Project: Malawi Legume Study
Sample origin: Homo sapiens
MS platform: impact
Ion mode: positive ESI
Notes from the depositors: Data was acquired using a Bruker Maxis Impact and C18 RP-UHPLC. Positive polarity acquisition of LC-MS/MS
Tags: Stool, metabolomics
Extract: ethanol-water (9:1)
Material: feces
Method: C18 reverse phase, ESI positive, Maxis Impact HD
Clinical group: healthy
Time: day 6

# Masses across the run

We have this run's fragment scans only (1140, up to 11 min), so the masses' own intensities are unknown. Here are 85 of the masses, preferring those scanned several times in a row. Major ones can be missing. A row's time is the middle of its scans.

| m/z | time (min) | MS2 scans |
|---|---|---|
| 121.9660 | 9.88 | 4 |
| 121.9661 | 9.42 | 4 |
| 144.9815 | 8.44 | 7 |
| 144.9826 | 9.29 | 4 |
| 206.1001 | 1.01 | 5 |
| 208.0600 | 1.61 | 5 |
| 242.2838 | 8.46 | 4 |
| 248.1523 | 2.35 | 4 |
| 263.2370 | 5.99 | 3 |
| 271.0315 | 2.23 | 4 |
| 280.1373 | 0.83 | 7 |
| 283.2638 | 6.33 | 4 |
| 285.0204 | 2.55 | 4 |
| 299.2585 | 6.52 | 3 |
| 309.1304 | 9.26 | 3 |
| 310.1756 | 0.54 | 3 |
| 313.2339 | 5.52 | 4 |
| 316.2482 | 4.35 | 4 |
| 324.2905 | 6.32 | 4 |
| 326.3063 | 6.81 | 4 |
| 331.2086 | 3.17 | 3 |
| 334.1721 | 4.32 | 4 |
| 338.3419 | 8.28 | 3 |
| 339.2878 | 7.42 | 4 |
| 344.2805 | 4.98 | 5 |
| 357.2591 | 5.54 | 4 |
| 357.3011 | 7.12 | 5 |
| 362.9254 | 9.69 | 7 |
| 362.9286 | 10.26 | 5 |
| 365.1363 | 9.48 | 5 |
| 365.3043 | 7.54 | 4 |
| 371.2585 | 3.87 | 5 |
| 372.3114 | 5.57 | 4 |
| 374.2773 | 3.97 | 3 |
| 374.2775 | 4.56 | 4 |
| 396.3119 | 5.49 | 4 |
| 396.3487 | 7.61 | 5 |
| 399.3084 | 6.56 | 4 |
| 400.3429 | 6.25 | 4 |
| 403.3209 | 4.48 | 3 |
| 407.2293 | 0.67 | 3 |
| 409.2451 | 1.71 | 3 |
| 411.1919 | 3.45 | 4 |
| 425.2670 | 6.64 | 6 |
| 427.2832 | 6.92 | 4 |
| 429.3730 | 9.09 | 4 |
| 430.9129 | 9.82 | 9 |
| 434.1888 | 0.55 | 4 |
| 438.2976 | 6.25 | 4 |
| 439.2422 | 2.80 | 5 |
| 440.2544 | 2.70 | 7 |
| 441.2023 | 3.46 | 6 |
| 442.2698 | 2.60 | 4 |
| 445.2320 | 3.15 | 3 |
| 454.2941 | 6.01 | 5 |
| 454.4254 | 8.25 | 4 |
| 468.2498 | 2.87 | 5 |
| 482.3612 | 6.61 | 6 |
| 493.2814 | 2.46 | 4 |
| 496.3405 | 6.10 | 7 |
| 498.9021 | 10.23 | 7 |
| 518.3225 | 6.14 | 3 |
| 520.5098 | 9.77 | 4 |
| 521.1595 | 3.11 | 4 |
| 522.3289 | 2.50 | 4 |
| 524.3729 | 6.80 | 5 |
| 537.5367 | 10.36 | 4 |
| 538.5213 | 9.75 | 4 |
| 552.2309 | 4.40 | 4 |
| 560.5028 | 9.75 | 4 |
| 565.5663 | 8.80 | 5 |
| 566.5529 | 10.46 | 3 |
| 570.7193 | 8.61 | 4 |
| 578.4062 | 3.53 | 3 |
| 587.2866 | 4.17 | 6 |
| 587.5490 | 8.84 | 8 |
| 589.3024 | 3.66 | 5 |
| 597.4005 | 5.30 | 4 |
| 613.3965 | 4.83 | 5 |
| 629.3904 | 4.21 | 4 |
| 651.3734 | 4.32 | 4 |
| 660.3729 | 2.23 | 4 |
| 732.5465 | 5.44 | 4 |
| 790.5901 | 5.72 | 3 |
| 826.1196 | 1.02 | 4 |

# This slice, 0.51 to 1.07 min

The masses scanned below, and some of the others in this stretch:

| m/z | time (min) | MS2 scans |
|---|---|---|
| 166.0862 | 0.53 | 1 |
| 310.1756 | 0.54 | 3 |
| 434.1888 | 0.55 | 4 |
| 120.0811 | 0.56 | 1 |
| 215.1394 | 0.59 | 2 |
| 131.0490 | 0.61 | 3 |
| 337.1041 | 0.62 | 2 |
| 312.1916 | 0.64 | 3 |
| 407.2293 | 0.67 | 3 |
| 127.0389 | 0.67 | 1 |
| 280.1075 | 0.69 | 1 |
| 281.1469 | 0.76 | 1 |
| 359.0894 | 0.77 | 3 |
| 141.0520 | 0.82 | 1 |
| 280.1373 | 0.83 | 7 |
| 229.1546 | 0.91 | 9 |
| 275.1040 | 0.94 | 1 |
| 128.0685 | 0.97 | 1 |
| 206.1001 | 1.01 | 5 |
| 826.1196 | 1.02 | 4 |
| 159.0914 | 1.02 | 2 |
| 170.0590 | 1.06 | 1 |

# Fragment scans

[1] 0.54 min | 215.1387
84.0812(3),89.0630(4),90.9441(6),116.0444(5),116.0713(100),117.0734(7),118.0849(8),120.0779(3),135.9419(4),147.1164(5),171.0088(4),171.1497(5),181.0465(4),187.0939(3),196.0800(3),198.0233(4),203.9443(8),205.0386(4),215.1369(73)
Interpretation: Fragments with one fitting formula: 171.1497 C9H19N2O+, 116.0713 C5H10NO2+. Candidate ion formulas, none certain: C10H19N2O3+ 0.11.

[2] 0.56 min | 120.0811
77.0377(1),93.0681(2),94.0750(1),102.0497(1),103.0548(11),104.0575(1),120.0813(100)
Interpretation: Composition C8H10N+; not identified further. A better scan would help confirm this. (p = 0.96).
Peak assignments:
  120.0813: precursor
  103.0548: C8H7+ loss of NH3

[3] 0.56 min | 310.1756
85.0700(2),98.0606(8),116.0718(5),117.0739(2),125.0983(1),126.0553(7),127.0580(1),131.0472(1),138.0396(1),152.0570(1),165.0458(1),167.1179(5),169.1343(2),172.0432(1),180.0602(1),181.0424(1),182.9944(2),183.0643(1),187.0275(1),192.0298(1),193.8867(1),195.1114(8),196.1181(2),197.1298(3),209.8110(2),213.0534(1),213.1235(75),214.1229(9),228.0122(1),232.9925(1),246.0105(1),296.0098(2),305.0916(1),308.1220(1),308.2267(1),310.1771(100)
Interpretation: [M+H]+ of C15H23N3O4; probably Pro-Pro-Pro, O=C(O)C1CCCN1C(=O)C1CCCN1C(=O)C1CCCN1 or a near isomer. (p = 0.74).
Peak assignments:
  310.1771: precursor
  214.1229: C14H16NO+
  213.1235: C10H17N2O3+ loss of C5H7NO
  167.1179: C9H15N2O+
  126.0553: C6H8NO2+
  116.0718: C5H10NO2+
  98.0606: C5H8NO+

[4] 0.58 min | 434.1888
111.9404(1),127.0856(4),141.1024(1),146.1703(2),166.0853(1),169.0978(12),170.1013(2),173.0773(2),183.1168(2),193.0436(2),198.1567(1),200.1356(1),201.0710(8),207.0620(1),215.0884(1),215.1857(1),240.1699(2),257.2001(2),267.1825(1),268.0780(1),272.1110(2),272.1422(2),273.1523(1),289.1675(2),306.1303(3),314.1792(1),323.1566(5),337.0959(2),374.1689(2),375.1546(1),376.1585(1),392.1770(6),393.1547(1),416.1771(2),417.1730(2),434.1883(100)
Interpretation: C17H32N5O4S2+; most likely C17H31N5O4S2 as [M+H]+. No structure assigned. A better scan would help confirm this. (p = 0.77).
Peak assignments:
  434.1883: precursor
  374.1689: C15H28N5O2S2+ loss of C2H4O2
  306.1303: C12H24N3O2S2+
  273.1523: C14H25O3S+
  268.0780: C13H16O4S+•
  267.1825: C13H23N4O2+
  207.0620: C7H15N2OS2+
  193.0436: C9H9N2OS+
  183.1168: C14H15+
  169.0978: C8H13N2O2+
  166.0853: C7H10N4O+•
  141.1024: C7H13N2O+

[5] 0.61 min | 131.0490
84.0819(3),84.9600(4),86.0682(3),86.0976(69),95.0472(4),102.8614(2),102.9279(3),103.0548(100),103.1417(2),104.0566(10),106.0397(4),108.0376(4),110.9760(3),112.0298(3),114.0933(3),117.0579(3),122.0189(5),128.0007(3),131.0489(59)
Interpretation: Losses from the precursor: CO to 103.0548. Fragments with one fitting formula: 103.0548 C8H7+.

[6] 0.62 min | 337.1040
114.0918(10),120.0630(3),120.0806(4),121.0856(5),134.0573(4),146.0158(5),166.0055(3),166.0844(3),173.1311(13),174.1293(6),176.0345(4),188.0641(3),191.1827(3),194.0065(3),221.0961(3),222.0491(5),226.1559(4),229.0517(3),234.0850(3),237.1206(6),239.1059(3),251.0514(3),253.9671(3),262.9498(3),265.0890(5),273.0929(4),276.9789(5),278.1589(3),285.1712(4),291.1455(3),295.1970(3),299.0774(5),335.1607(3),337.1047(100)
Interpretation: Fragments with one fitting formula: 120.0806 C8H10N+, 114.0918 C6H12NO+. Commonly read as 120.0806 (phenylalanine immonium), though other structures fit.

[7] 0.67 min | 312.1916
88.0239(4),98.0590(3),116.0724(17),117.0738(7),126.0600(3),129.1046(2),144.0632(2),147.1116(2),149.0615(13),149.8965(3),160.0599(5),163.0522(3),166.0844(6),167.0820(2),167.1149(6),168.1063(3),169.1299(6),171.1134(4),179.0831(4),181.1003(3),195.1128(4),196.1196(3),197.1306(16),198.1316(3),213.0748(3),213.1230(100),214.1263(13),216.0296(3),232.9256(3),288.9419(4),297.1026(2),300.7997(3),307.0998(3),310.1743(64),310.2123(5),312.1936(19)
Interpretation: Best ion formula, uncertain: C15H26N3O4+. A better scan would help confirm this.

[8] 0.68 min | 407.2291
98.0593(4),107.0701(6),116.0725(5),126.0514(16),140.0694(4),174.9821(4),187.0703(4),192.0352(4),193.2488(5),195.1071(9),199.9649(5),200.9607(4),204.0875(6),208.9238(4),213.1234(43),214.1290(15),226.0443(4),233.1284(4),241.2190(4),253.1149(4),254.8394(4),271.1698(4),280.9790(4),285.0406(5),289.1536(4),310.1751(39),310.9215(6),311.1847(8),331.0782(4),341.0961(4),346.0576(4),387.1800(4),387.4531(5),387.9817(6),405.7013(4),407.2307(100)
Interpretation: Best ion formula, uncertain: C20H31N4O5+.

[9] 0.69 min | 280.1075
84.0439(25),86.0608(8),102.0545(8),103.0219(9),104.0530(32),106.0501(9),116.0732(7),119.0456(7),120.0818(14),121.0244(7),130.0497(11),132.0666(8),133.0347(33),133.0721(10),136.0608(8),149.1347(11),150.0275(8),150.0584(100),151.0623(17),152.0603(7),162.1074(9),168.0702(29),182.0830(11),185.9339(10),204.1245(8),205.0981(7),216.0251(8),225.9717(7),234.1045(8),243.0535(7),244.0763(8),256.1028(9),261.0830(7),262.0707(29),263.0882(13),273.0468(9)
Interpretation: Fragments with one fitting formula: 132.0666 C5H10NO3+, 130.0497 C5H8NO3+, 120.0818 C8H10N+, 106.0501 C3H8NO3+, 86.0608 C4H8NO+.

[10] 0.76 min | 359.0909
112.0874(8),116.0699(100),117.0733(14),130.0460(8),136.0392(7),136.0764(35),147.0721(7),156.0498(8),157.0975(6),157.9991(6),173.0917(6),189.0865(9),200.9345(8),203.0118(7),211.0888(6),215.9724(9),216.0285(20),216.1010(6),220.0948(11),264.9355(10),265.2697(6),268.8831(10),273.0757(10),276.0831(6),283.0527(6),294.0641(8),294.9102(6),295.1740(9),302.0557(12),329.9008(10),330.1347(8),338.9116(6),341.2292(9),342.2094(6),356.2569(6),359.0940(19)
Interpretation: Best ion formula, uncertain: C14H19N2O7S+. A better scan would help confirm this.

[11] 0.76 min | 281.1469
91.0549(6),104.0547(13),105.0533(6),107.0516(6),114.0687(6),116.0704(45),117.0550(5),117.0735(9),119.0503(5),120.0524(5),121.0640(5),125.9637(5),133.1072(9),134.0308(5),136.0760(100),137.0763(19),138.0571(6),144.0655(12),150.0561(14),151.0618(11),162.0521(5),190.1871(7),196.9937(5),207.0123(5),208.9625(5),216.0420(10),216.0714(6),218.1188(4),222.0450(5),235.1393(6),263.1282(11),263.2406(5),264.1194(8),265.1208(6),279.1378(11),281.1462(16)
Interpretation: Fragments with one fitting formula: 144.0655 C6H10NO3+, 117.0550 C5H9O3+, 116.0704 C5H10NO2+.

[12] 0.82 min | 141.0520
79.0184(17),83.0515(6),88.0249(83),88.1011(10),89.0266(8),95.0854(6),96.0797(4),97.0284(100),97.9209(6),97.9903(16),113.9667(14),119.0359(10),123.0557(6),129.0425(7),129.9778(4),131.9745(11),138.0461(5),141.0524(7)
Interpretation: Not annotated.

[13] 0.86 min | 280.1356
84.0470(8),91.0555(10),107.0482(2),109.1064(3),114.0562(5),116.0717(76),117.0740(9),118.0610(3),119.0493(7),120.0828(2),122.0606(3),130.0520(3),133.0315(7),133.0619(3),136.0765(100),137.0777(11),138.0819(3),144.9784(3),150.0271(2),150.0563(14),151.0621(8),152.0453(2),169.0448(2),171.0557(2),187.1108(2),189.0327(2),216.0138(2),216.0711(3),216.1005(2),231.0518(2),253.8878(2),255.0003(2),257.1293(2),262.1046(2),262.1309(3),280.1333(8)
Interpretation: Fragments with one fitting formula: 136.0765 C8H10NO+, 116.0717 C5H10NO2+. Commonly read as 136.0765 (tyrosine immonium), though other structures fit. Candidate ion formulas, none certain: C15H22NO2S+ 0.11.

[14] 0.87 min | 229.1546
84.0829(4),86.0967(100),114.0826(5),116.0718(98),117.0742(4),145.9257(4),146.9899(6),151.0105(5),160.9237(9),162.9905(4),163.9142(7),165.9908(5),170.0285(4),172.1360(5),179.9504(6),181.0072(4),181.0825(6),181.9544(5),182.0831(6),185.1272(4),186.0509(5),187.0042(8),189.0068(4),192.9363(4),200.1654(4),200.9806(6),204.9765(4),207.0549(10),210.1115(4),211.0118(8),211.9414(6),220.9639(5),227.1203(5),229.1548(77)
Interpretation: C11H21N2O3+; most likely C11H20N2O3 as [M+H]+. No structure assigned. (p = 0.87). Likely class: Carboxylic acids and derivatives.
Peak assignments:
  229.1548: precursor
  116.0718: C5H10NO2+
  86.0967: C5H12N+
Possible structures for C11H20N2O3 [M+H]+ (probability):
  15% Leucylproline, CC(C)CC(N)C(=O)N1CCCC1C(=O)O
  12% H-Ile-Pro-OH, CCC(C)C(N)C(=O)N1CCCC1C(=O)O
  73% none of these

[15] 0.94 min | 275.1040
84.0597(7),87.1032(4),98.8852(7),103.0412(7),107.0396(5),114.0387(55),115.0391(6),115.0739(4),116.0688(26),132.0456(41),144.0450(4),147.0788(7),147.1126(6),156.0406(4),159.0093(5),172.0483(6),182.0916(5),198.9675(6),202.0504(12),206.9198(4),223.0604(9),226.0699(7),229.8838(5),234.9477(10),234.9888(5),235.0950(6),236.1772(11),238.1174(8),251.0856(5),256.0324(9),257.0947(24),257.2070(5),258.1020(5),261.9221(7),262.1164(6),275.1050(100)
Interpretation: Losses from the precursor: H2O to 257.0947. Fragments with one fitting formula: 147.1126 C6H15N2O2+.

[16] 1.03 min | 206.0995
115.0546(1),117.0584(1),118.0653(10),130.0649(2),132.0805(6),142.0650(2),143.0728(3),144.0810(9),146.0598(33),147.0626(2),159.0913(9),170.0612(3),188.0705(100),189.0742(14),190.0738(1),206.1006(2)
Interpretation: Fragments with one fitting formula: 144.0810 C10H10N+, 132.0805 C9H10N+, 118.0653 C8H8N+.

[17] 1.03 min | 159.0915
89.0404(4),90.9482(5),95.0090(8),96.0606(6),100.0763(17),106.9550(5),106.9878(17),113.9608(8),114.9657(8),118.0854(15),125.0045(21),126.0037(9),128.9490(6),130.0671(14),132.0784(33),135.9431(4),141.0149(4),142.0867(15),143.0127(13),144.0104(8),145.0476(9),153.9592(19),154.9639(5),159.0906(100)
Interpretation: Fragments with one fitting formula: 100.0763 C5H10NO+.

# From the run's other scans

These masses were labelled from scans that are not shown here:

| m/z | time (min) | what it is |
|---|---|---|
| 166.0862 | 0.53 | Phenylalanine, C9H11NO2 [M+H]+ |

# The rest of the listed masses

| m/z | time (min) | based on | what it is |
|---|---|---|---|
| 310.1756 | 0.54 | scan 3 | likely Pro-Pro-Pro or an isomer, C15H23N3O4 [M+H]+ |
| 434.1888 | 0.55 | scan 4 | probably C17H31N5O4S2 [M+H]+ |
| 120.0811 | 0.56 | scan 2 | probably C8H10N+ |
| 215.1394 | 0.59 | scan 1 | no label |
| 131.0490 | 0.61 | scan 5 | no label |
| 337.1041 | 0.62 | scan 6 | no label |
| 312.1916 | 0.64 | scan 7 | tentatively C15H26N3O4+ |
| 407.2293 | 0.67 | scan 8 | tentatively C20H31N4O5+ |
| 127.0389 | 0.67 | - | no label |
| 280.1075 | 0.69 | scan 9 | no label |
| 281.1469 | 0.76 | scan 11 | no label |
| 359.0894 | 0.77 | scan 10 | tentatively C14H19N2O7S+ |
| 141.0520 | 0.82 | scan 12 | no label |
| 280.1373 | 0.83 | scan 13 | no label |
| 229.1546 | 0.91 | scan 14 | probably C11H20N2O3 [M+H]+ |
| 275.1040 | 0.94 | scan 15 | no label |
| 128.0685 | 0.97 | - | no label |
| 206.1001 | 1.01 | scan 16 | no label |
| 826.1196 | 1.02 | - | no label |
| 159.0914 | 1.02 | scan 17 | no label |
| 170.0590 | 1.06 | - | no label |